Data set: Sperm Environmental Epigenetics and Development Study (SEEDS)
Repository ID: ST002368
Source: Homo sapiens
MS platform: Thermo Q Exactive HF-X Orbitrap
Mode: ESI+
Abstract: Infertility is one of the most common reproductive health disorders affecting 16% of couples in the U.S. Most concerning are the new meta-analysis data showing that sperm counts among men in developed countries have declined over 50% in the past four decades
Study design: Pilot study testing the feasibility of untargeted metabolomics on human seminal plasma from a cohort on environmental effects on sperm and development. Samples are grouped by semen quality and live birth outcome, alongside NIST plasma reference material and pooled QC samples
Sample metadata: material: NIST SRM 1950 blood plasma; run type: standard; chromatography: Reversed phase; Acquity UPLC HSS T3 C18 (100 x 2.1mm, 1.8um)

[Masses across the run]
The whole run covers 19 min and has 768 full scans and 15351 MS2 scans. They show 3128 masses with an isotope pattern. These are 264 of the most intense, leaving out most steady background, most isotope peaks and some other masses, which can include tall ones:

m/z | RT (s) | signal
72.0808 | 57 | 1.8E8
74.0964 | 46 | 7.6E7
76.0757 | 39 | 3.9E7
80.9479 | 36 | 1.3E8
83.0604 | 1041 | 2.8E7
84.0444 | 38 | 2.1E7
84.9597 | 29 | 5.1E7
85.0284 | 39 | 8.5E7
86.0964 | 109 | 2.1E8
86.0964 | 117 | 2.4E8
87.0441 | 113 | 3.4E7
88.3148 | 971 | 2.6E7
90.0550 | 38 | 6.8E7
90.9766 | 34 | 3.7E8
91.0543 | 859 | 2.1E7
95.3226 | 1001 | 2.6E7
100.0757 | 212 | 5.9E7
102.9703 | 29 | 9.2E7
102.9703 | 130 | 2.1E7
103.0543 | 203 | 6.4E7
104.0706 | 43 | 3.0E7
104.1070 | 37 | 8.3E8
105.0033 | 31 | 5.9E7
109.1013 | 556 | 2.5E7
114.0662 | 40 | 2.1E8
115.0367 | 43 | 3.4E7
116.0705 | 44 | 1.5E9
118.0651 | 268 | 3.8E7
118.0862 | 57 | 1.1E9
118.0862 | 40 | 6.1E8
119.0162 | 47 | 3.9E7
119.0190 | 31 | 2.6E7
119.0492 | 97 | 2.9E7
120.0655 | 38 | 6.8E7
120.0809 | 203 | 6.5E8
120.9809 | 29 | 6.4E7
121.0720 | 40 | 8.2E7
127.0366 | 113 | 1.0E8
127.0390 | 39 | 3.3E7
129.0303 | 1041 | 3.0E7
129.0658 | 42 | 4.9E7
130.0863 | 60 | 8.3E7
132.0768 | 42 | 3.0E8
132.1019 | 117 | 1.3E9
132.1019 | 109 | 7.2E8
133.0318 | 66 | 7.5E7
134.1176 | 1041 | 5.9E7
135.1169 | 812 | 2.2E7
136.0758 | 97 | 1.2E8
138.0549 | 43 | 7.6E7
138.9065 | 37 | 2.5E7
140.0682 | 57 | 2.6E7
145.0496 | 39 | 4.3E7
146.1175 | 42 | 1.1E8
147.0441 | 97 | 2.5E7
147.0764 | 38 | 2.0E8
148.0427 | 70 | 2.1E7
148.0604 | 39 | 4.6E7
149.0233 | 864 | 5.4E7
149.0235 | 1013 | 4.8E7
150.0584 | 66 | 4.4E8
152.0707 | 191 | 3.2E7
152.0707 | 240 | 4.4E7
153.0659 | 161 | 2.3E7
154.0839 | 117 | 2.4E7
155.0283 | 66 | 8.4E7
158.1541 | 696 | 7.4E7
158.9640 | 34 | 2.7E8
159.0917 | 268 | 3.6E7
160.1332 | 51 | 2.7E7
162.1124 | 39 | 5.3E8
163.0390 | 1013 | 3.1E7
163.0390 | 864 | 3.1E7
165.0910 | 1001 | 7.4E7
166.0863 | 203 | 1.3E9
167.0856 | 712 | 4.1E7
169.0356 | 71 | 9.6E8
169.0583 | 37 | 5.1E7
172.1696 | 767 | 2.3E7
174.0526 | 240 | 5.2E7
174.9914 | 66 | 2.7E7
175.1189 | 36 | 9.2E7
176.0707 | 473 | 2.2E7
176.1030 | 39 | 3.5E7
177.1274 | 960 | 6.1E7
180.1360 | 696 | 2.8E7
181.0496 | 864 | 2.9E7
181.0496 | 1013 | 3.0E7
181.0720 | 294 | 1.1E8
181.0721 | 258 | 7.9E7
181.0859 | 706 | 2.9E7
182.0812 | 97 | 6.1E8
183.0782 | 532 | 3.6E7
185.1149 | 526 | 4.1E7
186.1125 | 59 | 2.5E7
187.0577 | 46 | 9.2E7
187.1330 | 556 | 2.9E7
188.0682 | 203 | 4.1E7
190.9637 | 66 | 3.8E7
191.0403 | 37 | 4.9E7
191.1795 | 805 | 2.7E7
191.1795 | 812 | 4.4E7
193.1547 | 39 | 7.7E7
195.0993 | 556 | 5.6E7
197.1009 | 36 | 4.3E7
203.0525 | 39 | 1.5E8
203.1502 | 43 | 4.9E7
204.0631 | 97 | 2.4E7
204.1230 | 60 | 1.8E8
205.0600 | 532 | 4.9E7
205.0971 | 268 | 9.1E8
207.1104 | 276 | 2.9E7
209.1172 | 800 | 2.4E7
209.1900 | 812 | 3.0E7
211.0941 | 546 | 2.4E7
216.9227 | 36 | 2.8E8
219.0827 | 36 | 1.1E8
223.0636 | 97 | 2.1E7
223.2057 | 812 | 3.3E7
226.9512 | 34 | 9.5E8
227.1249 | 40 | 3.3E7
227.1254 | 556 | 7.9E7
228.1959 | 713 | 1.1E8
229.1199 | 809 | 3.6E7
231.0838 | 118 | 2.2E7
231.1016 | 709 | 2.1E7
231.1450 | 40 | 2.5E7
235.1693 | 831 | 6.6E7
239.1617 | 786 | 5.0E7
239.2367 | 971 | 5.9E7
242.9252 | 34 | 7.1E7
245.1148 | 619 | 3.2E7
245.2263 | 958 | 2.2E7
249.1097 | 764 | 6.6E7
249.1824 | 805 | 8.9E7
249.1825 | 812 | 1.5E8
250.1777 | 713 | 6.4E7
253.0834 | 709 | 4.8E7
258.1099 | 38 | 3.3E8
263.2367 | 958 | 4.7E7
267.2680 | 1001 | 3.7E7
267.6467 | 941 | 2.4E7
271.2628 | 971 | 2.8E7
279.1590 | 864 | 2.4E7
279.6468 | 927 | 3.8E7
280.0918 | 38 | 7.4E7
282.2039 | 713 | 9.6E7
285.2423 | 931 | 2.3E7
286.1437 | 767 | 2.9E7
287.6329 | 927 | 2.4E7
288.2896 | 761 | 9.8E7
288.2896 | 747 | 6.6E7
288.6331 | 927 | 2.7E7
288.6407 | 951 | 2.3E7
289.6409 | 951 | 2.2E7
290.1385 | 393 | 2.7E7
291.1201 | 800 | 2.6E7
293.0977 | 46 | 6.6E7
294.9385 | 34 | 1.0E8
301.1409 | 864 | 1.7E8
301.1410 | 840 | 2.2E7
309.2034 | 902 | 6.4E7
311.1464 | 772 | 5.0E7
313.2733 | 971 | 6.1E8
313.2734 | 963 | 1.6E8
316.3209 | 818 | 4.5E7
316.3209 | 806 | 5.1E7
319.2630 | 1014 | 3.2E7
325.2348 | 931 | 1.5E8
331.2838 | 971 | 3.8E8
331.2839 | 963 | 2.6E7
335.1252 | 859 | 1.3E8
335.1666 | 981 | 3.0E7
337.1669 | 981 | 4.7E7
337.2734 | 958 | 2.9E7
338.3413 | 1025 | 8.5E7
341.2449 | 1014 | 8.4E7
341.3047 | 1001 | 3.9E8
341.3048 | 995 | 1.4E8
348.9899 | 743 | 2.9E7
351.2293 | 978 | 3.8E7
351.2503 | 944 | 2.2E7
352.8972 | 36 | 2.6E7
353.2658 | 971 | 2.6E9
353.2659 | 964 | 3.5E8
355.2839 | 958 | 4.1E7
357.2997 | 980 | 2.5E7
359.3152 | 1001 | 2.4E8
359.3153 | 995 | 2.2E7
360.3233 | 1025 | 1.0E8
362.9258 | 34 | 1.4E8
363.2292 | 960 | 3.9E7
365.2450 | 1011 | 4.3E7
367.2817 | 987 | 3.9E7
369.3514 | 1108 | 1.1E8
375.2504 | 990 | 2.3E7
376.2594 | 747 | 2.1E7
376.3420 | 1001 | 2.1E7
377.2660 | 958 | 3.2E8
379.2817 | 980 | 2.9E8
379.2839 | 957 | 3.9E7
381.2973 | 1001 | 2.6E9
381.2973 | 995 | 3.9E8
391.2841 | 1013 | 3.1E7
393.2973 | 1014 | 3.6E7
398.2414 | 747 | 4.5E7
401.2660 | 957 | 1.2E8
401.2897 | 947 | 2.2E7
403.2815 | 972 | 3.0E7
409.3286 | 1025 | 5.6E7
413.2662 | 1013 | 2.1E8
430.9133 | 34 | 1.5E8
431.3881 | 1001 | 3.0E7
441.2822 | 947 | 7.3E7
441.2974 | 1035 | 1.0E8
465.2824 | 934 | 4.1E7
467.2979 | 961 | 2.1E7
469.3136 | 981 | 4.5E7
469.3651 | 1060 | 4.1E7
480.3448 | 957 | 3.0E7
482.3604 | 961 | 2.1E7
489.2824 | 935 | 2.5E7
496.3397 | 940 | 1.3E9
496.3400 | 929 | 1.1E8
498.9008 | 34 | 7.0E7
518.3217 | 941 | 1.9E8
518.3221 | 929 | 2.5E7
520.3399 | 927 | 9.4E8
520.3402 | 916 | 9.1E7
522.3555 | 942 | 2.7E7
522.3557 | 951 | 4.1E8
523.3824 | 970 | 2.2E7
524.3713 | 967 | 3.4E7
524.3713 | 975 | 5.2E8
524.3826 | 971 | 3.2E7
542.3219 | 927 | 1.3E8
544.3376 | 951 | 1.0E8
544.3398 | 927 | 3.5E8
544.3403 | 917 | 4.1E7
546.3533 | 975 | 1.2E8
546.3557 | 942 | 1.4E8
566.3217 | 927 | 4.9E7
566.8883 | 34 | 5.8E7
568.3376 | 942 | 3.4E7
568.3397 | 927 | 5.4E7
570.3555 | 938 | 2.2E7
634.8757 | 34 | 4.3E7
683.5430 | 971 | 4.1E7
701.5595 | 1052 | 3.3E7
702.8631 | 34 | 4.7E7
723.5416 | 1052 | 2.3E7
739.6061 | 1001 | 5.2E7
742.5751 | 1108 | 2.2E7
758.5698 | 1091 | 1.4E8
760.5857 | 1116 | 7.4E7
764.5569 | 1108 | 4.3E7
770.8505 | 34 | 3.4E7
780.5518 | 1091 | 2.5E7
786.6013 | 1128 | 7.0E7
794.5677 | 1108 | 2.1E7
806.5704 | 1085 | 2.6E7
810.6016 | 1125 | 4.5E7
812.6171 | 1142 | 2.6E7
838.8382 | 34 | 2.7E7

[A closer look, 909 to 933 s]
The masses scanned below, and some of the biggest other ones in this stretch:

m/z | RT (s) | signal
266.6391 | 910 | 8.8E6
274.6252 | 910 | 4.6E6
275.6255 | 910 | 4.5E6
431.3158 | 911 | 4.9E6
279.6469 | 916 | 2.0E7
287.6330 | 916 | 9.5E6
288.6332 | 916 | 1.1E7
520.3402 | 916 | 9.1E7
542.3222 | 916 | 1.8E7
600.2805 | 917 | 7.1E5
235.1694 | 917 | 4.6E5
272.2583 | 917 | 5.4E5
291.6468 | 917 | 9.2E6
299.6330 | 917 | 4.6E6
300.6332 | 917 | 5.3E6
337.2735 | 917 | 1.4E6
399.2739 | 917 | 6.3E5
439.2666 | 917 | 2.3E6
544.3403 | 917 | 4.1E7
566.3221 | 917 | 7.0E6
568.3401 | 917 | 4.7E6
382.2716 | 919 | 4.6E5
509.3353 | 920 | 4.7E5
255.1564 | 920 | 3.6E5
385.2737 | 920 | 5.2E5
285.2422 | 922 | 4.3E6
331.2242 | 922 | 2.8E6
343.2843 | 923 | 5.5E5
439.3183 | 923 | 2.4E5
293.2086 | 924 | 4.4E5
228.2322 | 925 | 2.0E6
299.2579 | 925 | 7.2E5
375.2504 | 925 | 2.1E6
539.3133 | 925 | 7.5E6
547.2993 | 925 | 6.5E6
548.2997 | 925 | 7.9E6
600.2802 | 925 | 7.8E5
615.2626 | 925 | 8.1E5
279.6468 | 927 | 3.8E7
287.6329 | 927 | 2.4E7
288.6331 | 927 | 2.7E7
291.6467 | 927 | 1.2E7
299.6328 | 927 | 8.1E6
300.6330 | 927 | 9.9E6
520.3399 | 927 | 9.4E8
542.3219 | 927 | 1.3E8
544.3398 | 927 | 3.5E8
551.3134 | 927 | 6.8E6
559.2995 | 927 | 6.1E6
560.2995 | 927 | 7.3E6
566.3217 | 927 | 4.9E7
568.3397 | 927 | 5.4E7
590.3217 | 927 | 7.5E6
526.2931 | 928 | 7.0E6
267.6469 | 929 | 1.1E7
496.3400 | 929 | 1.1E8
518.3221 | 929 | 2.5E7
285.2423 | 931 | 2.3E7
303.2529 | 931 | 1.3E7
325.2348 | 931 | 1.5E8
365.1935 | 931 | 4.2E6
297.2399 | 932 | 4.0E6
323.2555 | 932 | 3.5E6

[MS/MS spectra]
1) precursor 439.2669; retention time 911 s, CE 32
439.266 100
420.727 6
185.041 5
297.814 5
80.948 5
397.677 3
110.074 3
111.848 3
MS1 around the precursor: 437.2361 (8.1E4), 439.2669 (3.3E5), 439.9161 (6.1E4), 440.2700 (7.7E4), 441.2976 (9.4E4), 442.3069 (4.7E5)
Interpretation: Ion formula probably C22H40NaO7+. A better scan would help confirm this.

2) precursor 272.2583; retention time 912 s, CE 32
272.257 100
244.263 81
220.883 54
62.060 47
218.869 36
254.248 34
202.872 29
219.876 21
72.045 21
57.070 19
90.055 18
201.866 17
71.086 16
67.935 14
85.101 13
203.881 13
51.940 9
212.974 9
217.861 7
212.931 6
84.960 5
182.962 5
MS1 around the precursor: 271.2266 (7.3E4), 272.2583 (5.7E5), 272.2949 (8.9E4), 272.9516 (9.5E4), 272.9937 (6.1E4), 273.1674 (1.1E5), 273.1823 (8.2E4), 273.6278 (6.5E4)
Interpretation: Fragments are those of a N-acylethanolamine. Mass fits NAE 14:0, C16H33NO2, as [M+H]+. The spectrum gives chain length, not branching or attachment site.
Peaks:
  272.257 precursor
  254.248 C16H32NO+ (loss of H2O)
  244.263 C15H34NO+ (loss of CO)
  90.055 C3H8NO2+ (loss of C13H26)
  85.101 C6H13+ (loss of C10H21NO2)
  72.045 C3H6NO+
  71.086 C5H11+
  62.060 C2H8NO+
  57.070 C4H9+

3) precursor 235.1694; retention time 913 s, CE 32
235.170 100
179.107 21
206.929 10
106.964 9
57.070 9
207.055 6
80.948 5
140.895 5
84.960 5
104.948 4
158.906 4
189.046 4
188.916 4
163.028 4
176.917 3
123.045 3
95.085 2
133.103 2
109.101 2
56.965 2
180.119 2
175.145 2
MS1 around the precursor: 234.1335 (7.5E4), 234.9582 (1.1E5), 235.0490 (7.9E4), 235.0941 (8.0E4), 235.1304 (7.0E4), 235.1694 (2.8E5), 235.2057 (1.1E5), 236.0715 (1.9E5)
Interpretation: The ion is C15H23O2+. The spectrum may be mixed.

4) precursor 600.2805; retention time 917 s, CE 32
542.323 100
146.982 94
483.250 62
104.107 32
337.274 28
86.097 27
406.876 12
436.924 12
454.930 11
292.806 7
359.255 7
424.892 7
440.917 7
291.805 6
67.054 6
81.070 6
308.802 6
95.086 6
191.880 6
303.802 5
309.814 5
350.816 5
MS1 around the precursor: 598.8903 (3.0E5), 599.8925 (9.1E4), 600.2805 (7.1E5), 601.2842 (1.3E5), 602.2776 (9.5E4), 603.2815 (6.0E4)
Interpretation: Fragments with one fitting formula: 104.107 C5H14NO+, 95.086 C7H11+, 86.097 C5H12N+, 81.070 C6H9+, 67.054 C5H7+. No confident formula. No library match.

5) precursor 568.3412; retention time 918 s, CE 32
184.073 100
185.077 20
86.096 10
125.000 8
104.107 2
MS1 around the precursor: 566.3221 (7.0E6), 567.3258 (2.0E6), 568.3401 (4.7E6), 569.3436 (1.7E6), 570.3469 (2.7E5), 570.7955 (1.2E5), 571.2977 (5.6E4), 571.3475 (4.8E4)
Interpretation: lysophosphatidylcholine; LPC 22:6; C30H50NO7P; [M+H]+. The chain is known only by its carbons and double bonds.
Peaks:
  184.073 C5H15NO4P+
  125.000 C2H6O4P+
  86.096 C5H12N+

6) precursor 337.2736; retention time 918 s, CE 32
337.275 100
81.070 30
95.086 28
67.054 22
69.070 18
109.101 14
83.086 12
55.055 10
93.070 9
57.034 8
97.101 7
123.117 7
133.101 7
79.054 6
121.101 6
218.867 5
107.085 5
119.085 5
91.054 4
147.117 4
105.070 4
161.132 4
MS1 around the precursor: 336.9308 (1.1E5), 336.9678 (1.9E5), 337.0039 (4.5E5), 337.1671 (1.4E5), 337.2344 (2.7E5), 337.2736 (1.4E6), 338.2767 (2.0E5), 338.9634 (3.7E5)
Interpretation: The ion is C21H37O3+. May be an in-source fragment. Estimated probability 1.00.
Peaks:
  337.275 precursor
  161.132 C12H17+ (loss of C9H20O3)
  147.117 C11H15+ (loss of C10H22O3)
  133.101 C10H13+
  123.117 C9H15+
  121.101 C9H13+
  119.085 C9H11+
  109.101 C8H13+
  107.085 C8H11+
  105.070 C8H9+
  97.101 C7H13+
  95.086 C7H11+
  93.070 C7H9+
  91.054 C7H7+
  83.086 C6H11+
  81.070 C6H9+
  79.054 C6H7+
  69.070 C5H9+
  67.054 C5H7+
  57.034 C3H5O+
  55.055 C4H7+

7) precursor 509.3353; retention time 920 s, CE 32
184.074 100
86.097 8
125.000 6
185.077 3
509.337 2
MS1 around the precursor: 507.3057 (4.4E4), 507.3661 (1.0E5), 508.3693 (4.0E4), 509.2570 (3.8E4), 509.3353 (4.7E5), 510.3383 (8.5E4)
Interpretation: The ion is C24H50N2O7P+. Estimated probability 0.95.
Structure candidates for C24H49N2O7P [M+H]+, most likely first:
  CCCCCCCCCCCCCCCC(=O)NC(COP(=O)([O-])OCC[N+](C)(C)C)C(=O)O 0.14
  none of these 0.86
Peaks:
  509.337 precursor
  184.074 C5H15NO4P+
  125.000 C2H6O4P+
  86.097 C5H12N+

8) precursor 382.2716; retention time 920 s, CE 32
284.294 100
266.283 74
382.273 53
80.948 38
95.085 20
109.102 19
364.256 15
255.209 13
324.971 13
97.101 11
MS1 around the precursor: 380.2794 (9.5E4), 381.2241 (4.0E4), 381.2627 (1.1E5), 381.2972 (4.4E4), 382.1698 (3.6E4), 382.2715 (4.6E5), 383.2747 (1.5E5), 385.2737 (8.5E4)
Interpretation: Ion formula probably C20H41KNO3+. Another ion of the same compound would help confirm this.

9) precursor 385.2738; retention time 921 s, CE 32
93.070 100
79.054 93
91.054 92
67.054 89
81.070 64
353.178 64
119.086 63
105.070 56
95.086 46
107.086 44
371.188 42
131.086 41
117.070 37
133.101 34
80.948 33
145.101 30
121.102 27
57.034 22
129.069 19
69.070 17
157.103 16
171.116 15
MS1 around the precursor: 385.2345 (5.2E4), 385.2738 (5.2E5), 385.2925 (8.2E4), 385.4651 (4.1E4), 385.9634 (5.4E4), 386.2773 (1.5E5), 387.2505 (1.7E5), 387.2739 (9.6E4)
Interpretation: The ion is C25H37O3+. Estimated probability 0.99.
Peaks:
  171.116 C13H15+
  145.101 C11H13+
  133.101 C10H13+
  131.086 C10H11+
  129.069 C10H9+
  121.102 C9H13+
  119.086 C9H11+
  117.070 C9H9+
  107.086 C8H11+
  105.070 C8H9+
  95.086 C7H11+
  93.070 C7H9+
  91.054 C7H7+
  81.070 C6H9+
  79.054 C6H7+
  69.070 C5H9+
  67.054 C5H7+
  57.034 C3H5O+

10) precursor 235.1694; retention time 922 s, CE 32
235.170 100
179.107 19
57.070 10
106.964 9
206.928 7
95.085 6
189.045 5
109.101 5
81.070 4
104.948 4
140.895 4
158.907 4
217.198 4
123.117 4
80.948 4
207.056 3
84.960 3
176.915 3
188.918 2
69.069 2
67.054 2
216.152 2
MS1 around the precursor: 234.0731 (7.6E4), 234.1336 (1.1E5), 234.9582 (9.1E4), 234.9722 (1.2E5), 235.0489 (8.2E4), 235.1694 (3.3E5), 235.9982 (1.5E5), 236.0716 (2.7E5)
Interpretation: The ion is C15H23O2+. Estimated probability 0.99.
Structure candidates for C15H22O2 [M+H]+, most likely first:
  3,5-Ditert-butyl-4-hydroxybenzaldehyde, CC(C)(C)c1cc(C=O)cc(C(C)(C)C)c1O 0.09
  3,5-Di-tert-butylsalicylaldehyde, CC(C)(C)c1cc(C=O)c(O)c(C(C)(C)C)c1 0.06
  none of these 0.85
Peaks:
  235.170 precursor
  216.152 C15H20O+•
  179.107 C11H15O2+ (loss of C4H8)
  123.117 C9H15+ (loss of C6H8O2)
  109.101 C8H13+ (loss of C7H10O2)
  95.085 C7H11+ (loss of C8H12O2)
  81.070 C6H9+ (loss of C9H14O2)
  69.069 C5H9+ (loss of C10H14O2)
  67.054 C5H7+ (loss of C10H16O2)
  57.070 C4H9+ (loss of C11H14O2)

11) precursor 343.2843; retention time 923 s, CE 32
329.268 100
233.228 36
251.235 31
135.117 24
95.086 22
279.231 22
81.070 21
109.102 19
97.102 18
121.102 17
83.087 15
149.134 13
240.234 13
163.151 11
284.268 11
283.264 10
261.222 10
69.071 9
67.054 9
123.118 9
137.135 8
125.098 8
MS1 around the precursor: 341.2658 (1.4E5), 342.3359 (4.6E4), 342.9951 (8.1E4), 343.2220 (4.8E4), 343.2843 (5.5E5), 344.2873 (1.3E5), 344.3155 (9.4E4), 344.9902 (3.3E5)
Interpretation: C20H39O4+; most likely C20H38O4 as [M+H]+. No structure assigned.

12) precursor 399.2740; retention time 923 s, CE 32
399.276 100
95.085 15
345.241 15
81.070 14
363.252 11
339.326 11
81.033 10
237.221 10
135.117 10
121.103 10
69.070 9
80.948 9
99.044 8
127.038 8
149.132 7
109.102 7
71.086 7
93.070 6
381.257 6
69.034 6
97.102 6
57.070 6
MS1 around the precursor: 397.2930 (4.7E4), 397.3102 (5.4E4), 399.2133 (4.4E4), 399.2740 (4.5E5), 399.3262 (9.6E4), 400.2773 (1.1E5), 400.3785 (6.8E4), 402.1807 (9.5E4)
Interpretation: The ion is C22H39O6+. Estimated probability 0.99.
Peaks:
  399.276 precursor
  363.252 C22H35O4+ (loss of 2 H2O)
  345.241 C22H33O3+ (loss of 3 H2O)
  237.221 C16H29O+ (loss of C6H10O5)
  135.117 C10H15+
  127.038 C6H7O3+
  99.044 C5H7O2+
  97.102 C7H13+
  95.085 C7H11+
  93.070 C7H9+
  81.070 C6H9+
  81.033 C5H5O+
  71.086 C5H11+
  69.070 C5H9+
  69.034 C4H5O+
  57.070 C4H9+

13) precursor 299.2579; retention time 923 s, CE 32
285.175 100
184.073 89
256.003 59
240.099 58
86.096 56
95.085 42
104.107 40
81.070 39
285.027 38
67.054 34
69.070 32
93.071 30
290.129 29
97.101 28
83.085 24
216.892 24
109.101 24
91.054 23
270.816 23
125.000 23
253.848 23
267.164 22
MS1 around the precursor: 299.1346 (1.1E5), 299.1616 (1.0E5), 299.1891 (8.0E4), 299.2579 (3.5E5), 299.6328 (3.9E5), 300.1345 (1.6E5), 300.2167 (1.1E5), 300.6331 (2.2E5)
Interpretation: Fragments with one fitting formula: 109.101 C8H13+, 97.101 C7H13+, 95.085 C7H11+, 91.054 C7H7+, 86.096 C5H12N+, 83.085 C6H11+, 81.070 C6H9+, 69.070 C5H9+, 67.054 C5H7+. No confident formula. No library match. The spectrum may be mixed.

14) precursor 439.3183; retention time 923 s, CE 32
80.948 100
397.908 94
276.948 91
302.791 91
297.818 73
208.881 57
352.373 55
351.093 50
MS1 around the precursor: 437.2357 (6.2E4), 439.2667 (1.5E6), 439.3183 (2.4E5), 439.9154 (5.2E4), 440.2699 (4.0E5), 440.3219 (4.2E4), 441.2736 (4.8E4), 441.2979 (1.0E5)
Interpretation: The ion is C27H44NaO3+. Another ion of the same compound would help confirm this. The spectrum may be mixed.

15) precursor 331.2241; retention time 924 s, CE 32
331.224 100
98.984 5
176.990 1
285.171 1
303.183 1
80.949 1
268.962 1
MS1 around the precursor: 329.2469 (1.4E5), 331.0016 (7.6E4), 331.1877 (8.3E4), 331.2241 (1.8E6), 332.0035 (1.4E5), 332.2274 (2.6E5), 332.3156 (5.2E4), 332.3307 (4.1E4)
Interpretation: Ion formula probably C19H32NaO3+. Another ion of the same compound would help confirm this. Estimated probability 0.81.

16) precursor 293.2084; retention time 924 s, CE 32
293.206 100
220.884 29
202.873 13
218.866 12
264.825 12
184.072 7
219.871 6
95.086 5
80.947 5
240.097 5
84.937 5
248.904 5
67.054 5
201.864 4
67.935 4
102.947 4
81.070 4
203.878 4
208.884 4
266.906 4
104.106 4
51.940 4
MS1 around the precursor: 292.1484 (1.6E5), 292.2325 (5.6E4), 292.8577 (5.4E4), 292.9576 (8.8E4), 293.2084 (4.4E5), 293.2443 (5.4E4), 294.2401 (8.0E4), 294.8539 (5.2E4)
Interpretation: Reads as inorganic or metal-containing ion. A better scan would help confirm this. Estimated probability 0.78.

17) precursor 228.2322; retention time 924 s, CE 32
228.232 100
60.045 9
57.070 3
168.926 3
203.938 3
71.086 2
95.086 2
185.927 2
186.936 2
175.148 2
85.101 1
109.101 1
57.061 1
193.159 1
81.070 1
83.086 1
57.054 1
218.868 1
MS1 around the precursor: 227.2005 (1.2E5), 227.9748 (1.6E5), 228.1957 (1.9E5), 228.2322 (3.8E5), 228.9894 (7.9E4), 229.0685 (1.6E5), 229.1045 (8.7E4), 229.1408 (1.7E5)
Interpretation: C14H30NO+; most likely C14H29NO as [M+H]+. No structure assigned. Estimated probability 0.98.
Structure candidates for C14H29NO [M+H]+, most likely first:
  N-dodecylacetamide, CCCCCCCCCCCCNC(C)=O 0.33
  none of these 0.67
Peaks:
  228.232 precursor
  109.101 C8H13+
  95.086 C7H11+
  85.101 C6H13+ (loss of C8H17NO)
  83.086 C6H11+ (loss of C8H19NO)
  81.070 C6H9+
  71.086 C5H11+ (loss of C9H19NO)
  60.045 C2H6NO+ (loss of C12H24)
  57.070 C4H9+ (loss of C10H21NO)

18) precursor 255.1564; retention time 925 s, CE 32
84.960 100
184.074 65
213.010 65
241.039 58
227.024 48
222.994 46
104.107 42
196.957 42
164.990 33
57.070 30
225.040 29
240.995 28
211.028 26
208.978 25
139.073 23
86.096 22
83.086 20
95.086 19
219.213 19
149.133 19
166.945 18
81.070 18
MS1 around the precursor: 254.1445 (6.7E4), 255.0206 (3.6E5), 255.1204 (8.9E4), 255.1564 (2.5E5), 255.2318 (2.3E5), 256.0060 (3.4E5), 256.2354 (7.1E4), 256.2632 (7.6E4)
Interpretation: Fragments with one fitting formula: 104.107 C5H14NO+, 86.096 C5H12N+, 83.086 C6H11+, 57.070 C4H9+. No confident formula. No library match. The spectrum may be mixed.

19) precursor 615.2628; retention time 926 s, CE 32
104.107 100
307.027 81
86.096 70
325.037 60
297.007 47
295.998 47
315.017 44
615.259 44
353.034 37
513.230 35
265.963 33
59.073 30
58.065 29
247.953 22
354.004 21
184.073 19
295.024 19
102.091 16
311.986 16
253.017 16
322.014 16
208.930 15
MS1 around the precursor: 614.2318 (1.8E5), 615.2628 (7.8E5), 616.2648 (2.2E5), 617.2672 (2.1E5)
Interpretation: Fragments with one fitting formula: 104.107 C5H14NO+, 102.091 C5H12NO+, 86.096 C5H12N+, 58.065 C3H8N+. No confident formula. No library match.

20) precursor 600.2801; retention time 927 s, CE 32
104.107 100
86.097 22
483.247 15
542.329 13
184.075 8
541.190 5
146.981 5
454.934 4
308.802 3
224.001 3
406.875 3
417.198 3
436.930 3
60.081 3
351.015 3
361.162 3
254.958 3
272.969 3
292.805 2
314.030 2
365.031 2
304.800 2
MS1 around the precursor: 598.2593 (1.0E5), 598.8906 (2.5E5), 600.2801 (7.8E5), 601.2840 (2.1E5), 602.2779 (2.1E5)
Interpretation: Fragments with one fitting formula: 104.107 C5H14NO+, 86.097 C5H12N+. No confident formula. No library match.

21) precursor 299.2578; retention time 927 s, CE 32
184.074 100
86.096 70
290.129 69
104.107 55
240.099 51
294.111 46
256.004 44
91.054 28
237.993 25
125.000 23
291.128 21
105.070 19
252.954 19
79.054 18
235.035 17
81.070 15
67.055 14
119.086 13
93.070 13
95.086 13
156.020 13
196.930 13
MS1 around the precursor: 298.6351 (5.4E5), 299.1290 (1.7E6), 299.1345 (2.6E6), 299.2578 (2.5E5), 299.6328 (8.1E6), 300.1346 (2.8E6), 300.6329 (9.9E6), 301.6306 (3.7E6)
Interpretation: Fragments with one fitting formula: 95.086 C7H11+, 93.070 C7H9+, 91.054 C7H7+, 86.096 C5H12N+, 81.070 C6H9+, 79.054 C6H7+, 67.055 C5H7+. No confident formula. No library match. The spectrum may be mixed.

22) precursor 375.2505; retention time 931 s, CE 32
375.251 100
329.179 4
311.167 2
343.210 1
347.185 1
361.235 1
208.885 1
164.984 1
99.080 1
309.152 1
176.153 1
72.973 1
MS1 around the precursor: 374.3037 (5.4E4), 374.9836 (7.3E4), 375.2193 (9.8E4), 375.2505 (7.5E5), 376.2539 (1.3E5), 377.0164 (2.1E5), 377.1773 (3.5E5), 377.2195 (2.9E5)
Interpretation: The ion is C21H36NaO4+. Another ion of the same compound would help confirm this.

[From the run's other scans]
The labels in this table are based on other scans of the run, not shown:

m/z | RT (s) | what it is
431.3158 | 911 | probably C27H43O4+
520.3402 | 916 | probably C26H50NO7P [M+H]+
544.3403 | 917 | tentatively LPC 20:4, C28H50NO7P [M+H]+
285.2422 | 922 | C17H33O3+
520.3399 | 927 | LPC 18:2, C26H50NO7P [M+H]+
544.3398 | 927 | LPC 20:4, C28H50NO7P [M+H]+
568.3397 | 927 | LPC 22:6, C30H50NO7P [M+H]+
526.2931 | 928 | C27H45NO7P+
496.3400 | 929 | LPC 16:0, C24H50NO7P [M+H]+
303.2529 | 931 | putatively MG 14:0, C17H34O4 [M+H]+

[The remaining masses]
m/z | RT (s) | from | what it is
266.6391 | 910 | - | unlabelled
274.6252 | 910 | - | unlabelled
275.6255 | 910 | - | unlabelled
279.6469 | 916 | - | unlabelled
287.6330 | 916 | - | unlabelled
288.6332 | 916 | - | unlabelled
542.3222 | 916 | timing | probably [M+Na]+ of the molecule that gives 520.3402 (C26H50NO7P)
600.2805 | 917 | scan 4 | unlabelled
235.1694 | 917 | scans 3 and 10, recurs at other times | probably C15H23O2+ (the spectrum may be mixed) (perhaps background, or a peak's tail)
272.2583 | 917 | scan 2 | NAE 14:0, C16H33NO2 [M+H]+
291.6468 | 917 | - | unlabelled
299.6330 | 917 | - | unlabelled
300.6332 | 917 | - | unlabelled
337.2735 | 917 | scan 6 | C21H37O3+
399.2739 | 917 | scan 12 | C22H39O6+
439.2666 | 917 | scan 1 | tentatively C22H40NaO7+
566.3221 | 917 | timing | probably [M+Na]+ of the molecule that gives 544.3403 (tentatively LPC 20:4)
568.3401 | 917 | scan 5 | LPC 22:6, C30H50NO7P [M+H]+
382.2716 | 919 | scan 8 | tentatively C20H41KNO3+
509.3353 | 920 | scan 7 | C24H50N2O7P+
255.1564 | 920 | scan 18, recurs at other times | unlabelled (perhaps background, or a peak's tail)
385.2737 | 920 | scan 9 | C25H37O3+
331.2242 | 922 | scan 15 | tentatively C19H32NaO3+
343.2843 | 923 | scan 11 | probably C20H38O4 [M+H]+
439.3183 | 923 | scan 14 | probably C27H44NaO3+ (the spectrum may be mixed)
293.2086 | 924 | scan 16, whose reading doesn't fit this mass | unlabelled
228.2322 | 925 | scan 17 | probably C14H29NO [M+H]+
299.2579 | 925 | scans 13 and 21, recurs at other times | unlabelled (perhaps background, or a peak's tail)
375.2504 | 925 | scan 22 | probably C21H36NaO4+
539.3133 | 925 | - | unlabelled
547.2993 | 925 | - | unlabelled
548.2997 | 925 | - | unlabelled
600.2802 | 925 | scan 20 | unlabelled
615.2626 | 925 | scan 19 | unlabelled
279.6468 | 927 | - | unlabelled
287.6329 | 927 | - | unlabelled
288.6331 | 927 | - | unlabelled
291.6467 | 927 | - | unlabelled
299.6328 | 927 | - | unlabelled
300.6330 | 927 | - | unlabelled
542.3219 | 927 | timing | probably [M+Na]+ of the molecule that gives 520.3399 (LPC 18:2)
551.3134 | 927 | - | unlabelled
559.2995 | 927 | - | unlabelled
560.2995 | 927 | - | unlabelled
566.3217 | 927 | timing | probably [M+Na]+ of the molecule that gives 544.3398 (LPC 20:4)
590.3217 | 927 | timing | probably [M+Na]+ of the molecule that gives 568.3397 (LPC 22:6)
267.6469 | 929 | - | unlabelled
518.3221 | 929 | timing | probably [M+Na]+ of the molecule that gives 496.3400 (LPC 16:0)
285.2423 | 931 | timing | probably [M+H-H2O]+ of the molecule that gives 303.2529 (putatively MG 14:0)
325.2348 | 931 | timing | probably [M+Na]+ of the molecule that gives 303.2529 (putatively MG 14:0)
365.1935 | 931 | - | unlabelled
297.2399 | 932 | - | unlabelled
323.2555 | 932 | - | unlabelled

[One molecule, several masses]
- At 916 s, 2 masses probably come from one molecule, C26H50NO7P: 520.3402 [M+H]+ and 542.3222 [M+Na]+.
- At 917 s, 2 masses probably come from one molecule, tentatively LPC 20:4 (C28H50NO7P): 544.3403 [M+H]+ and 566.3221 [M+Na]+.
- At 927 s, 2 masses probably come from one molecule, LPC 18:2 (C26H50NO7P): 520.3399 [M+H]+ and 542.3219 [M+Na]+.
- At 927 s, 2 masses probably come from one molecule, LPC 20:4 (C28H50NO7P): 544.3398 [M+H]+ and 566.3217 [M+Na]+.
- At 927 s, 2 masses probably come from one molecule, LPC 22:6 (C30H50NO7P): 568.3397 [M+H]+ and 590.3217 [M+Na]+.
- At 929 s, 2 masses probably come from one molecule, LPC 16:0 (C24H50NO7P): 496.3400 [M+H]+ and 518.3221 [M+Na]+.
- At 931 s, 3 masses probably come from one molecule, putatively MG 14:0 (C17H34O4): 303.2529 [M+H]+, 325.2348 [M+Na]+ and 285.2423 [M+H-H2O]+.